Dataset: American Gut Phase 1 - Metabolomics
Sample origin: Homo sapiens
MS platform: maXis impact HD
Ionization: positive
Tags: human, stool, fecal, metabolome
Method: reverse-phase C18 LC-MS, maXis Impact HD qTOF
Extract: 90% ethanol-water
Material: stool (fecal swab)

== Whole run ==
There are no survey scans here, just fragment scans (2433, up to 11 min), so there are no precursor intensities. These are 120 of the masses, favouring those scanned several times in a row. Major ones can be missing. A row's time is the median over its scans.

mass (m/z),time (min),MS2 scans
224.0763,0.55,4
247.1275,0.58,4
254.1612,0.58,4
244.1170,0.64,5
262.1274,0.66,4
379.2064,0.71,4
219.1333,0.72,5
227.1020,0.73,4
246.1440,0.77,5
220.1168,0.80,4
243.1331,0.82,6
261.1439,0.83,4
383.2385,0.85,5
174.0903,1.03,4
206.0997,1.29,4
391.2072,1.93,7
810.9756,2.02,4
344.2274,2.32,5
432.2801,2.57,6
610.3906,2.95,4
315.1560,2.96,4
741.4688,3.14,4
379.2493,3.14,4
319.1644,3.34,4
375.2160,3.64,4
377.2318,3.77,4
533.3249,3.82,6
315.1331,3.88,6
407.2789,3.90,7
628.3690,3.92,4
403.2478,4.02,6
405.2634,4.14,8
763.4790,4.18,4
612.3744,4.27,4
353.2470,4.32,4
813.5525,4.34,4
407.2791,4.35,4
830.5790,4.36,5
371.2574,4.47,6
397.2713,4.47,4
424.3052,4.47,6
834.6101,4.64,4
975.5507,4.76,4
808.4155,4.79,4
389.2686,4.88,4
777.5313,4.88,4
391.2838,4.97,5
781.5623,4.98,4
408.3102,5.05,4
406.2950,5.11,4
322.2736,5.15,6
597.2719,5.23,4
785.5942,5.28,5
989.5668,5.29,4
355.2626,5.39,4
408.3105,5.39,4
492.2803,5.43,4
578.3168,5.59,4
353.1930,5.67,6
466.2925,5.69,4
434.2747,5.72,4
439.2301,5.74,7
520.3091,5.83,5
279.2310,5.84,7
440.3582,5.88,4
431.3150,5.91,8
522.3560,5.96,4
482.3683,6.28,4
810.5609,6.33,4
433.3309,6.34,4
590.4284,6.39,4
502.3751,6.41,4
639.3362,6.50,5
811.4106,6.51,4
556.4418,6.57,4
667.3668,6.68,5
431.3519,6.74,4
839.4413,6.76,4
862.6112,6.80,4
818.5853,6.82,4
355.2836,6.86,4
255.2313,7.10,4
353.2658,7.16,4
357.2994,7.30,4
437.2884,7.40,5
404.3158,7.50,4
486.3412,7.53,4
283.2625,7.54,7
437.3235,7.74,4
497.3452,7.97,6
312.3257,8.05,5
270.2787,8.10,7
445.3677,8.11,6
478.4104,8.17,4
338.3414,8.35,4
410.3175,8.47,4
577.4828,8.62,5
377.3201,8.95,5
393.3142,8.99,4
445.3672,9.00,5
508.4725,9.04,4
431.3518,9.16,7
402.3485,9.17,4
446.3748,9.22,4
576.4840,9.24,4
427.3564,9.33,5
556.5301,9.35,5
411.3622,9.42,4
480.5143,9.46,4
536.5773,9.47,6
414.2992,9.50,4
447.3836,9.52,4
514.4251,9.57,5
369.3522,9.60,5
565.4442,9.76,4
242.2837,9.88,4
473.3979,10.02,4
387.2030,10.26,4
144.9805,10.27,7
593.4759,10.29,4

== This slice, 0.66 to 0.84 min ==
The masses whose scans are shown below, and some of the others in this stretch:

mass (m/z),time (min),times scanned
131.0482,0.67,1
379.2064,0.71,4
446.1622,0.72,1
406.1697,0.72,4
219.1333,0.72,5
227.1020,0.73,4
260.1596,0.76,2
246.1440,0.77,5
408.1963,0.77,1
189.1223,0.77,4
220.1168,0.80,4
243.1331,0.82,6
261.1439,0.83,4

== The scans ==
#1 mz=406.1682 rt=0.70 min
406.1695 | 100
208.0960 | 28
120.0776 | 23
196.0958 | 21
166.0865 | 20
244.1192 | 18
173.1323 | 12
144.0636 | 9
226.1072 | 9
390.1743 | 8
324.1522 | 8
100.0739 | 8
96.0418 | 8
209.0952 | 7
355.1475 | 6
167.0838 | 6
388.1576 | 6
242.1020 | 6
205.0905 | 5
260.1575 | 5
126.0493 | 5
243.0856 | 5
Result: Losses from the precursor: H2O to 388.1576. Fragments with one fitting formula: 173.1323 C13H17+.

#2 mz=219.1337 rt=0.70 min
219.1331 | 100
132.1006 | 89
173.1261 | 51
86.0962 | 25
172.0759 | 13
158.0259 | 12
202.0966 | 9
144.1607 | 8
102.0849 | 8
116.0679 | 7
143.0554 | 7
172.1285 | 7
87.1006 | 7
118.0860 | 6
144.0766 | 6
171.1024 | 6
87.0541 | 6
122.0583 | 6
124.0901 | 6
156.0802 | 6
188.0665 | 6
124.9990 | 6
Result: [M+H]+ of C9H18N2O4; a weak lead is Serylleucine, CC(C)CC(NC(=O)C(N)CO)C(=O)O or something close to it.
Peaks: m/z 219.1331 precursor | m/z 173.1261 C8H17N2O2+ | m/z 132.1006 C6H14NO2+ | m/z 122.0583 C7H8NO+ | m/z 118.0860 C5H12NO2+ | m/z 87.0541 C3H7N2O+ | m/z 86.0962 C5H12N+
Possible structures for C9H18N2O4 [M+H]+ (probability): 0.32 Serylleucine, CC(C)CC(NC(=O)C(N)CO)C(=O)O | 0.04 CC(C)CC(NC(=O)C(O)CN)C(=O)O | 0.04 Ser-Ile, CCC(C)C(NC(=O)C(N)CO)C(=O)O | 0.60 not listed

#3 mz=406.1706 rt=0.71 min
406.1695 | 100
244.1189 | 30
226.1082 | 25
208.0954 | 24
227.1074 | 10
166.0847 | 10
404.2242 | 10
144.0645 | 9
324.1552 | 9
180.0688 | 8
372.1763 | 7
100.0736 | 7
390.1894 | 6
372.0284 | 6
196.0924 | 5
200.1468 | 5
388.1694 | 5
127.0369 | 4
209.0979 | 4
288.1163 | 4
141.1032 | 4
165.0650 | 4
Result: Tentative composition C17H28NO10+.

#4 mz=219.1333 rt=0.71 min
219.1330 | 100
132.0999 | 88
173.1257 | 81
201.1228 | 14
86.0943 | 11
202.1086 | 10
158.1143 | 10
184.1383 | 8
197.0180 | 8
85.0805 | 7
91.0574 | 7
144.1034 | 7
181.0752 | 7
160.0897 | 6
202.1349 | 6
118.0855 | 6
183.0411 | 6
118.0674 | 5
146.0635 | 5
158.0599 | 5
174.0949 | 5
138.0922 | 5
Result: The ion is C9H19N2O4+. A better scan would help confirm this.

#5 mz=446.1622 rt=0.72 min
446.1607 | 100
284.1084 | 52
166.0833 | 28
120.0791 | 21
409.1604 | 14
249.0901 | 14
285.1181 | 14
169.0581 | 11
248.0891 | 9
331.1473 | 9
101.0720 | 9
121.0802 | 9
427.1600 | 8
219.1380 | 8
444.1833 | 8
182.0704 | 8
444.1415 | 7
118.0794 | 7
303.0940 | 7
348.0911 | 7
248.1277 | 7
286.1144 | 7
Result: Losses from the precursor: C6H10O5 to 284.1084.

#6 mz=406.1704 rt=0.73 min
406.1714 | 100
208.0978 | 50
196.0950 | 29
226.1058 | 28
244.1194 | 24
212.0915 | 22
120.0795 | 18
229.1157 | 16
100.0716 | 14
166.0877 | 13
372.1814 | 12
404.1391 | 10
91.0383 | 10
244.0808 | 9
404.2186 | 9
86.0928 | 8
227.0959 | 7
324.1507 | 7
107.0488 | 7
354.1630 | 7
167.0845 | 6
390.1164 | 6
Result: Losses from the precursor: H2S to 372.1814, C6H12O6 to 226.1058. Fragments with one fitting formula: 120.0795 C8H10N+, 91.0383 C3H7O3+. Commonly read as 120.0795 (phenylalanine immonium), though other structures fit.

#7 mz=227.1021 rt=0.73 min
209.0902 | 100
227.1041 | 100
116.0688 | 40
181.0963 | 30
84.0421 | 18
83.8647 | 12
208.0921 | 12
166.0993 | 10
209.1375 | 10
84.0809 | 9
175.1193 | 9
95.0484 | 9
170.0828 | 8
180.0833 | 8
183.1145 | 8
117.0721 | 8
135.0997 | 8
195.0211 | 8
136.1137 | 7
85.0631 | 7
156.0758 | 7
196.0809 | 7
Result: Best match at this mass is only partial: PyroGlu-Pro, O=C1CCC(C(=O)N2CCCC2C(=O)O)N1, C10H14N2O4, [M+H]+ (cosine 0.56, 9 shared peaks). Formula candidates: C10H15N2O4+, score 0.94. Top candidate: [M+H]+ of C10H14N2O4. If C10H15N2O4+: assigned ions: 209.0902 C10H13N2O3+, 181.0963 C9H13N2O2+, 116.0688 C5H10NO2+, 95.0484 C6H7O+, 85.0631 C5H9O+, 84.0809 C5H10N+. Losses from the precursor: H2O to 209.0902, CH2O2 to 181.0963.

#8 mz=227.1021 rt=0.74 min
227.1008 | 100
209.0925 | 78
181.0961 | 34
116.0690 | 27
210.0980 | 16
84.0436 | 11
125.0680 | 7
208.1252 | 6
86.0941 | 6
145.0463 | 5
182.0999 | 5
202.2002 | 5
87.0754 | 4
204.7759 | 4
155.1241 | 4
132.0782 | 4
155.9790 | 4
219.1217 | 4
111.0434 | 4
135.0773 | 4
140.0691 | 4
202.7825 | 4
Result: The ion is C10H15N2O4+. A better scan would help confirm this.

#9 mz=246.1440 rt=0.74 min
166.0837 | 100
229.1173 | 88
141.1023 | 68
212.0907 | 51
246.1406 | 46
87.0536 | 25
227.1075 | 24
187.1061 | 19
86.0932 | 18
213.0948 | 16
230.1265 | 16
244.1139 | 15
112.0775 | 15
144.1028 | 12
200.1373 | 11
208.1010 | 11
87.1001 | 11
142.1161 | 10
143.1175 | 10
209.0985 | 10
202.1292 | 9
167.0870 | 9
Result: The ion is C10H20N3O4+.

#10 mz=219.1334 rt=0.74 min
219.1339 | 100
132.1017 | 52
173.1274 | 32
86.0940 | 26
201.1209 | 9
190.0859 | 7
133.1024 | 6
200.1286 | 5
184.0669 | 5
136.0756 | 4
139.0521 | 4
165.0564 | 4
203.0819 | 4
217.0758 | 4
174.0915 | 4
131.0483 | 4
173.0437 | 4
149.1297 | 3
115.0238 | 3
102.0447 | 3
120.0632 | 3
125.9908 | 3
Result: [M+H]+ of C9H18N2O4; a weak lead is Serylleucine, CC(C)CC(NC(=O)C(N)CO)C(=O)O or something close to it. Likely class: Carboxylic acids and derivatives.
Peaks: m/z 219.1339 precursor | m/z 201.1209 C9H17N2O3+ | m/z 173.1274 C8H17N2O2+ | m/z 136.0756 C8H10NO+ | m/z 132.1017 C6H14NO2+
Possible structures for C9H18N2O4 [M+H]+ (probability): 0.43 Serylleucine, CC(C)CC(NC(=O)C(N)CO)C(=O)O | 0.08 CC(C)CC(NC(=O)C(O)CN)C(=O)O | 0.04 Ser-Ile, CCC(C)C(NC(=O)C(N)CO)C(=O)O | 0.45 not listed

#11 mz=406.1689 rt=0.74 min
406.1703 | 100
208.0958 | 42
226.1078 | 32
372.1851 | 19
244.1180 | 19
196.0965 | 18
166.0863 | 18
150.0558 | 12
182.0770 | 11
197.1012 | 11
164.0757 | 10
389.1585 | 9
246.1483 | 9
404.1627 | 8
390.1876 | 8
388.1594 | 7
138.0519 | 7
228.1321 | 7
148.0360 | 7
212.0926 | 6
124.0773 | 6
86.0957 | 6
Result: Fragments with one fitting formula: 166.0863 C9H12NO2+, 86.0957 C5H12N+.

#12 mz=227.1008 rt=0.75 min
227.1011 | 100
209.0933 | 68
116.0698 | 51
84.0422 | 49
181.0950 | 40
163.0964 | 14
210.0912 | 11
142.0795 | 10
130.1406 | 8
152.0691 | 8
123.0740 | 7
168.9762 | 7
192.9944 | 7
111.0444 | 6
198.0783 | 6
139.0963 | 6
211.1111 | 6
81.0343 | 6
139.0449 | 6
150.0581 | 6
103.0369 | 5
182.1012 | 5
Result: Tentative composition C10H15N2O4+. A better scan would help confirm this.

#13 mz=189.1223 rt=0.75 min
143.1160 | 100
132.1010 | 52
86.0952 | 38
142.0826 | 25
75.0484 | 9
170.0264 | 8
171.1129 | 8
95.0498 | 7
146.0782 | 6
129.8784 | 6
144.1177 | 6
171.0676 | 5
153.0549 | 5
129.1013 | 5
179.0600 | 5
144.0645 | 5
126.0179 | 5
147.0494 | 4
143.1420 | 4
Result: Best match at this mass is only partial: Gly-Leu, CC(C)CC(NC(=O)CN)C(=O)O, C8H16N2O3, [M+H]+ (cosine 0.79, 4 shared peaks). Formula candidates: C8H17N2O3+, score 0.77. Top candidate: [M+H]+ of C8H16N2O3. If C8H17N2O3+: assigned product ions: 144.0645 C6H10NO3+, 143.1160 C7H15N2O+, 132.1010 C6H14NO2+, 129.1013 C6H13N2O+, 86.0952 C5H12N+. Losses from the precursor: CH2O2 to 143.1160.

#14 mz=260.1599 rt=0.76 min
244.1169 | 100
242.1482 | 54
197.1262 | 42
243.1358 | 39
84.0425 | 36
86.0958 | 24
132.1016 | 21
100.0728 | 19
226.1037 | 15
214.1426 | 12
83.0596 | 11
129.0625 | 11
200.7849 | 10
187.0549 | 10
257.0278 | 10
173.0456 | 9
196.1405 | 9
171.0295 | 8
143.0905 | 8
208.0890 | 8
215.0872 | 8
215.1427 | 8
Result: Likely formula C11H21N3O4 ([M+H]+, ion C11H22N3O4+).

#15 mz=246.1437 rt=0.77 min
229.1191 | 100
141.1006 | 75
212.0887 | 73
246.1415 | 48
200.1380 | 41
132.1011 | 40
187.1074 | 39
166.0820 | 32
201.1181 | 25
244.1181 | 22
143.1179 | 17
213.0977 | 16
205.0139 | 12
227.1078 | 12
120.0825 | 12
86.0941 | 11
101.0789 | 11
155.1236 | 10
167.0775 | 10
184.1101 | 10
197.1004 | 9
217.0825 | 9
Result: The ion is C10H20N3O4+.

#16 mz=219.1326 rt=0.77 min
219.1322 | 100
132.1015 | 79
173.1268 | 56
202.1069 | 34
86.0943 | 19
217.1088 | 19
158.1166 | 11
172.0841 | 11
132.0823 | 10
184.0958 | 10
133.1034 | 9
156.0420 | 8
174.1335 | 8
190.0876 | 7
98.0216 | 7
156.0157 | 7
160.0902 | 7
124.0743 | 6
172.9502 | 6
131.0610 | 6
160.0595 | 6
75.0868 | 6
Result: Likely formula C9H18N2O4 ([M+H]+, ion C9H19N2O4+).
Peaks: m/z 219.1322 precursor | m/z 202.1069 C9H16NO4+ | m/z 184.0958 C9H14NO3+ | m/z 173.1268 C8H17N2O2+ | m/z 160.0595 C6H10NO4+ | m/z 158.1166 C8H16NO2+ | m/z 132.1015 C6H14NO2+ | m/z 124.0743 C7H10NO+
Possible structures for C9H18N2O4 [M+H]+ (probability): 0.14 Serylleucine, CC(C)CC(NC(=O)C(N)CO)C(=O)O | 0.09 CC(C)CC(NC(=O)C(O)CN)C(=O)O | 0.77 not listed

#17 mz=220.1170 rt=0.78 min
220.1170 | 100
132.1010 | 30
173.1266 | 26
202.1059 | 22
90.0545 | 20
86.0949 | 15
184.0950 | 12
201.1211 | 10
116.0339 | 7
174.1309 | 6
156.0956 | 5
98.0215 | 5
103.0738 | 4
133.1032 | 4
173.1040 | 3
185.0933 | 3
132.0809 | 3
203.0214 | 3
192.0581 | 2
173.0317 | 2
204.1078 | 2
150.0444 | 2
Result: Likely formula C9H17NO5 ([M+H]+, ion C9H18NO5+).
Peaks: m/z 220.1170 precursor | m/z 202.1059 C9H16NO4+ | m/z 184.0950 C9H14NO3+ | m/z 132.1010 C6H14NO2+ | m/z 116.0339 C4H6NO3+ | m/z 103.0738 C5H11O2+ | m/z 90.0545 C3H8NO2+ | m/z 86.0949 C5H12N+
Possible structures for C9H17NO5 [M+H]+ (probability): 0.30 pantothenic acid, CC(C)(CO)C(O)C(=O)NCCC(=O)O | 0.04 2-(2,3-dihydroxypropanoylamino)-4-methylpentanoic acid, CC(C)CC(NC(=O)C(O)CO)C(=O)O (in silico) | 0.66 not listed

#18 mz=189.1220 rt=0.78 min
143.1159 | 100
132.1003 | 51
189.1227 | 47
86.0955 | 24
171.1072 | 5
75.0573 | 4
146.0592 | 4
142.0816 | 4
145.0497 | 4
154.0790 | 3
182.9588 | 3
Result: Likely formula C8H16N2O3 ([M+H]+, ion C8H17N2O3+). A better scan would help confirm this.
Peaks: m/z 189.1227 precursor | m/z 143.1159 C7H15N2O+ | m/z 132.1003 C6H14NO2+ | m/z 86.0955 C5H12N+
Possible structures for C8H16N2O3 [M+H]+ (probability): 0.15 Gly-Ile, CCC(C)C(NC(=O)CN)C(=O)O | 0.85 not listed

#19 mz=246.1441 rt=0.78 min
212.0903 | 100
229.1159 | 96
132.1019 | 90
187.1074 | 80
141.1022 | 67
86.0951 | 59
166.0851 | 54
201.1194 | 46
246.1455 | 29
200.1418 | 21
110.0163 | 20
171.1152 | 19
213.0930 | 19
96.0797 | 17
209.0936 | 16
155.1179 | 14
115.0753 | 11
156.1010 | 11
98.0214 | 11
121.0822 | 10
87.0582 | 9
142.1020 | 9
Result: Likely formula C10H19N3O4 ([M+H]+, ion C10H20N3O4+). Likely class: Carboxylic acids and derivatives.
Peaks: m/z 246.1455 precursor | m/z 229.1159 C10H17N2O4+ | m/z 187.1074 C8H15N2O3+ | m/z 166.0851 C9H12NO2+ | m/z 156.1010 C8H14NO2+ | m/z 155.1179 C8H15N2O+ | m/z 141.1022 C7H13N2O+ | m/z 132.1019 C6H14NO2+ | m/z 115.0753 C6H11O2+ | m/z 96.0797 C6H10N+ | m/z 86.0951 C5H12N+

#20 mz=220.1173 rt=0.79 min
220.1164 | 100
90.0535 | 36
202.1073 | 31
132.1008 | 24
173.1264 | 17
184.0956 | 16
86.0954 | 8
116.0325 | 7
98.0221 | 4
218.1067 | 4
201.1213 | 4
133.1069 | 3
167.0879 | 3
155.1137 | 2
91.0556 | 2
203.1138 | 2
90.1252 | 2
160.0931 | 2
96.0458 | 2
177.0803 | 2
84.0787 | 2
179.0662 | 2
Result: Likely formula C9H17NO5 ([M+H]+, ion C9H18NO5+). A better scan would help confirm this.
Peaks: m/z 220.1164 precursor | m/z 202.1073 C9H16NO4+ | m/z 184.0956 C9H14NO3+ | m/z 132.1008 C6H14NO2+ | m/z 116.0325 C4H6NO3+ | m/z 98.0221 C4H4NO2+ | m/z 90.0535 C3H8NO2+ | m/z 86.0954 C5H12N+
Possible structures for C9H17NO5 [M+H]+ (probability): 0.27 pantothenic acid, CC(C)(CO)C(O)C(=O)NCCC(=O)O | 0.04 2-(2,3-dihydroxypropanoylamino)-4-methylpentanoic acid, CC(C)CC(NC(=O)C(O)CO)C(=O)O (in silico) | 0.69 not listed

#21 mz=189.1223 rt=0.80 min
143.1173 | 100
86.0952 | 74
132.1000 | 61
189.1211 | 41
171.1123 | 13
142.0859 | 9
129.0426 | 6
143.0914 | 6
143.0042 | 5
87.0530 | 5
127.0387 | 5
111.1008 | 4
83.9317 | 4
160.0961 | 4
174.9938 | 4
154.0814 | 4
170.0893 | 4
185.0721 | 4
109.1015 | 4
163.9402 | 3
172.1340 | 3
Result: Likely formula C8H16N2O3 ([M+H]+, ion C8H17N2O3+). Likely class: Carboxylic acids and derivatives.
Peaks: m/z 189.1211 precursor | m/z 171.1123 C8H15N2O2+ | m/z 143.1173 C7H15N2O+ | m/z 142.0859 C7H12NO2+ | m/z 132.1000 C6H14NO2+ | m/z 86.0952 C5H12N+
Possible structures for C8H16N2O3 [M+H]+ (probability): 0.15 Gly-Ile, CCC(C)C(NC(=O)CN)C(=O)O | 0.12 Gly-Leu, CC(C)CC(NC(=O)CN)C(=O)O | 0.73 not listed

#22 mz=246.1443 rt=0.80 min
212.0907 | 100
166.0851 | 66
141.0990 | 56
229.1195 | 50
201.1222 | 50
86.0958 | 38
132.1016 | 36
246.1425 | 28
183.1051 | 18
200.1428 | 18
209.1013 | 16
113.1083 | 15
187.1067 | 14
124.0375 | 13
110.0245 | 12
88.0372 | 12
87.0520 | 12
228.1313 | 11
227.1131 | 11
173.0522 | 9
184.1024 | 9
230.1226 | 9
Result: Likely formula C10H19N3O4 ([M+H]+, ion C10H20N3O4+).

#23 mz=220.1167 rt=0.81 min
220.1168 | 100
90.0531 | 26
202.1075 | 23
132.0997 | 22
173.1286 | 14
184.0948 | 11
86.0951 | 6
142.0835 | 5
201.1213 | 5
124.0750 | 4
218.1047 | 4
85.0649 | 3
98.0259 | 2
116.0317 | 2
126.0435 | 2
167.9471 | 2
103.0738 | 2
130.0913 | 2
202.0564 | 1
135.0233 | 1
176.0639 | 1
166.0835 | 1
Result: The ion is C9H18NO5+. A better scan would help confirm this.

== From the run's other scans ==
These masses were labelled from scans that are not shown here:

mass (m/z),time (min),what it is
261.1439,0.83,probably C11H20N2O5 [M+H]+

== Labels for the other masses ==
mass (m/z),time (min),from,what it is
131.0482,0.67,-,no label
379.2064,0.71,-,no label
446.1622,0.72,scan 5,no label
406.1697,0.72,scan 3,tentatively C17H28NO10+
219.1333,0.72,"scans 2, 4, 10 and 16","tentatively Serylleucine or an isomer, C9H18N2O4 [M+H]+"
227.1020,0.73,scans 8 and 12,probably C10H15N2O4+
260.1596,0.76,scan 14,probably C11H21N3O4 [M+H]+
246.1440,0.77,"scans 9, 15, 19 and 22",probably C10H19N3O4 [M+H]+
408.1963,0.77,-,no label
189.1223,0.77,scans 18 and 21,probably C8H16N2O3 [M+H]+
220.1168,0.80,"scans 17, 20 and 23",probably C9H17NO5 [M+H]+
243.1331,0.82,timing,probably [M+H-NH3]+ of the molecule that gives 260.1596 (C11H21N3O4)

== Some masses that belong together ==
- At 0.76 min, 2 masses probably come from one molecule, C11H21N3O4: 260.1596 [M+H]+ and 243.1331 [M+H-NH3]+.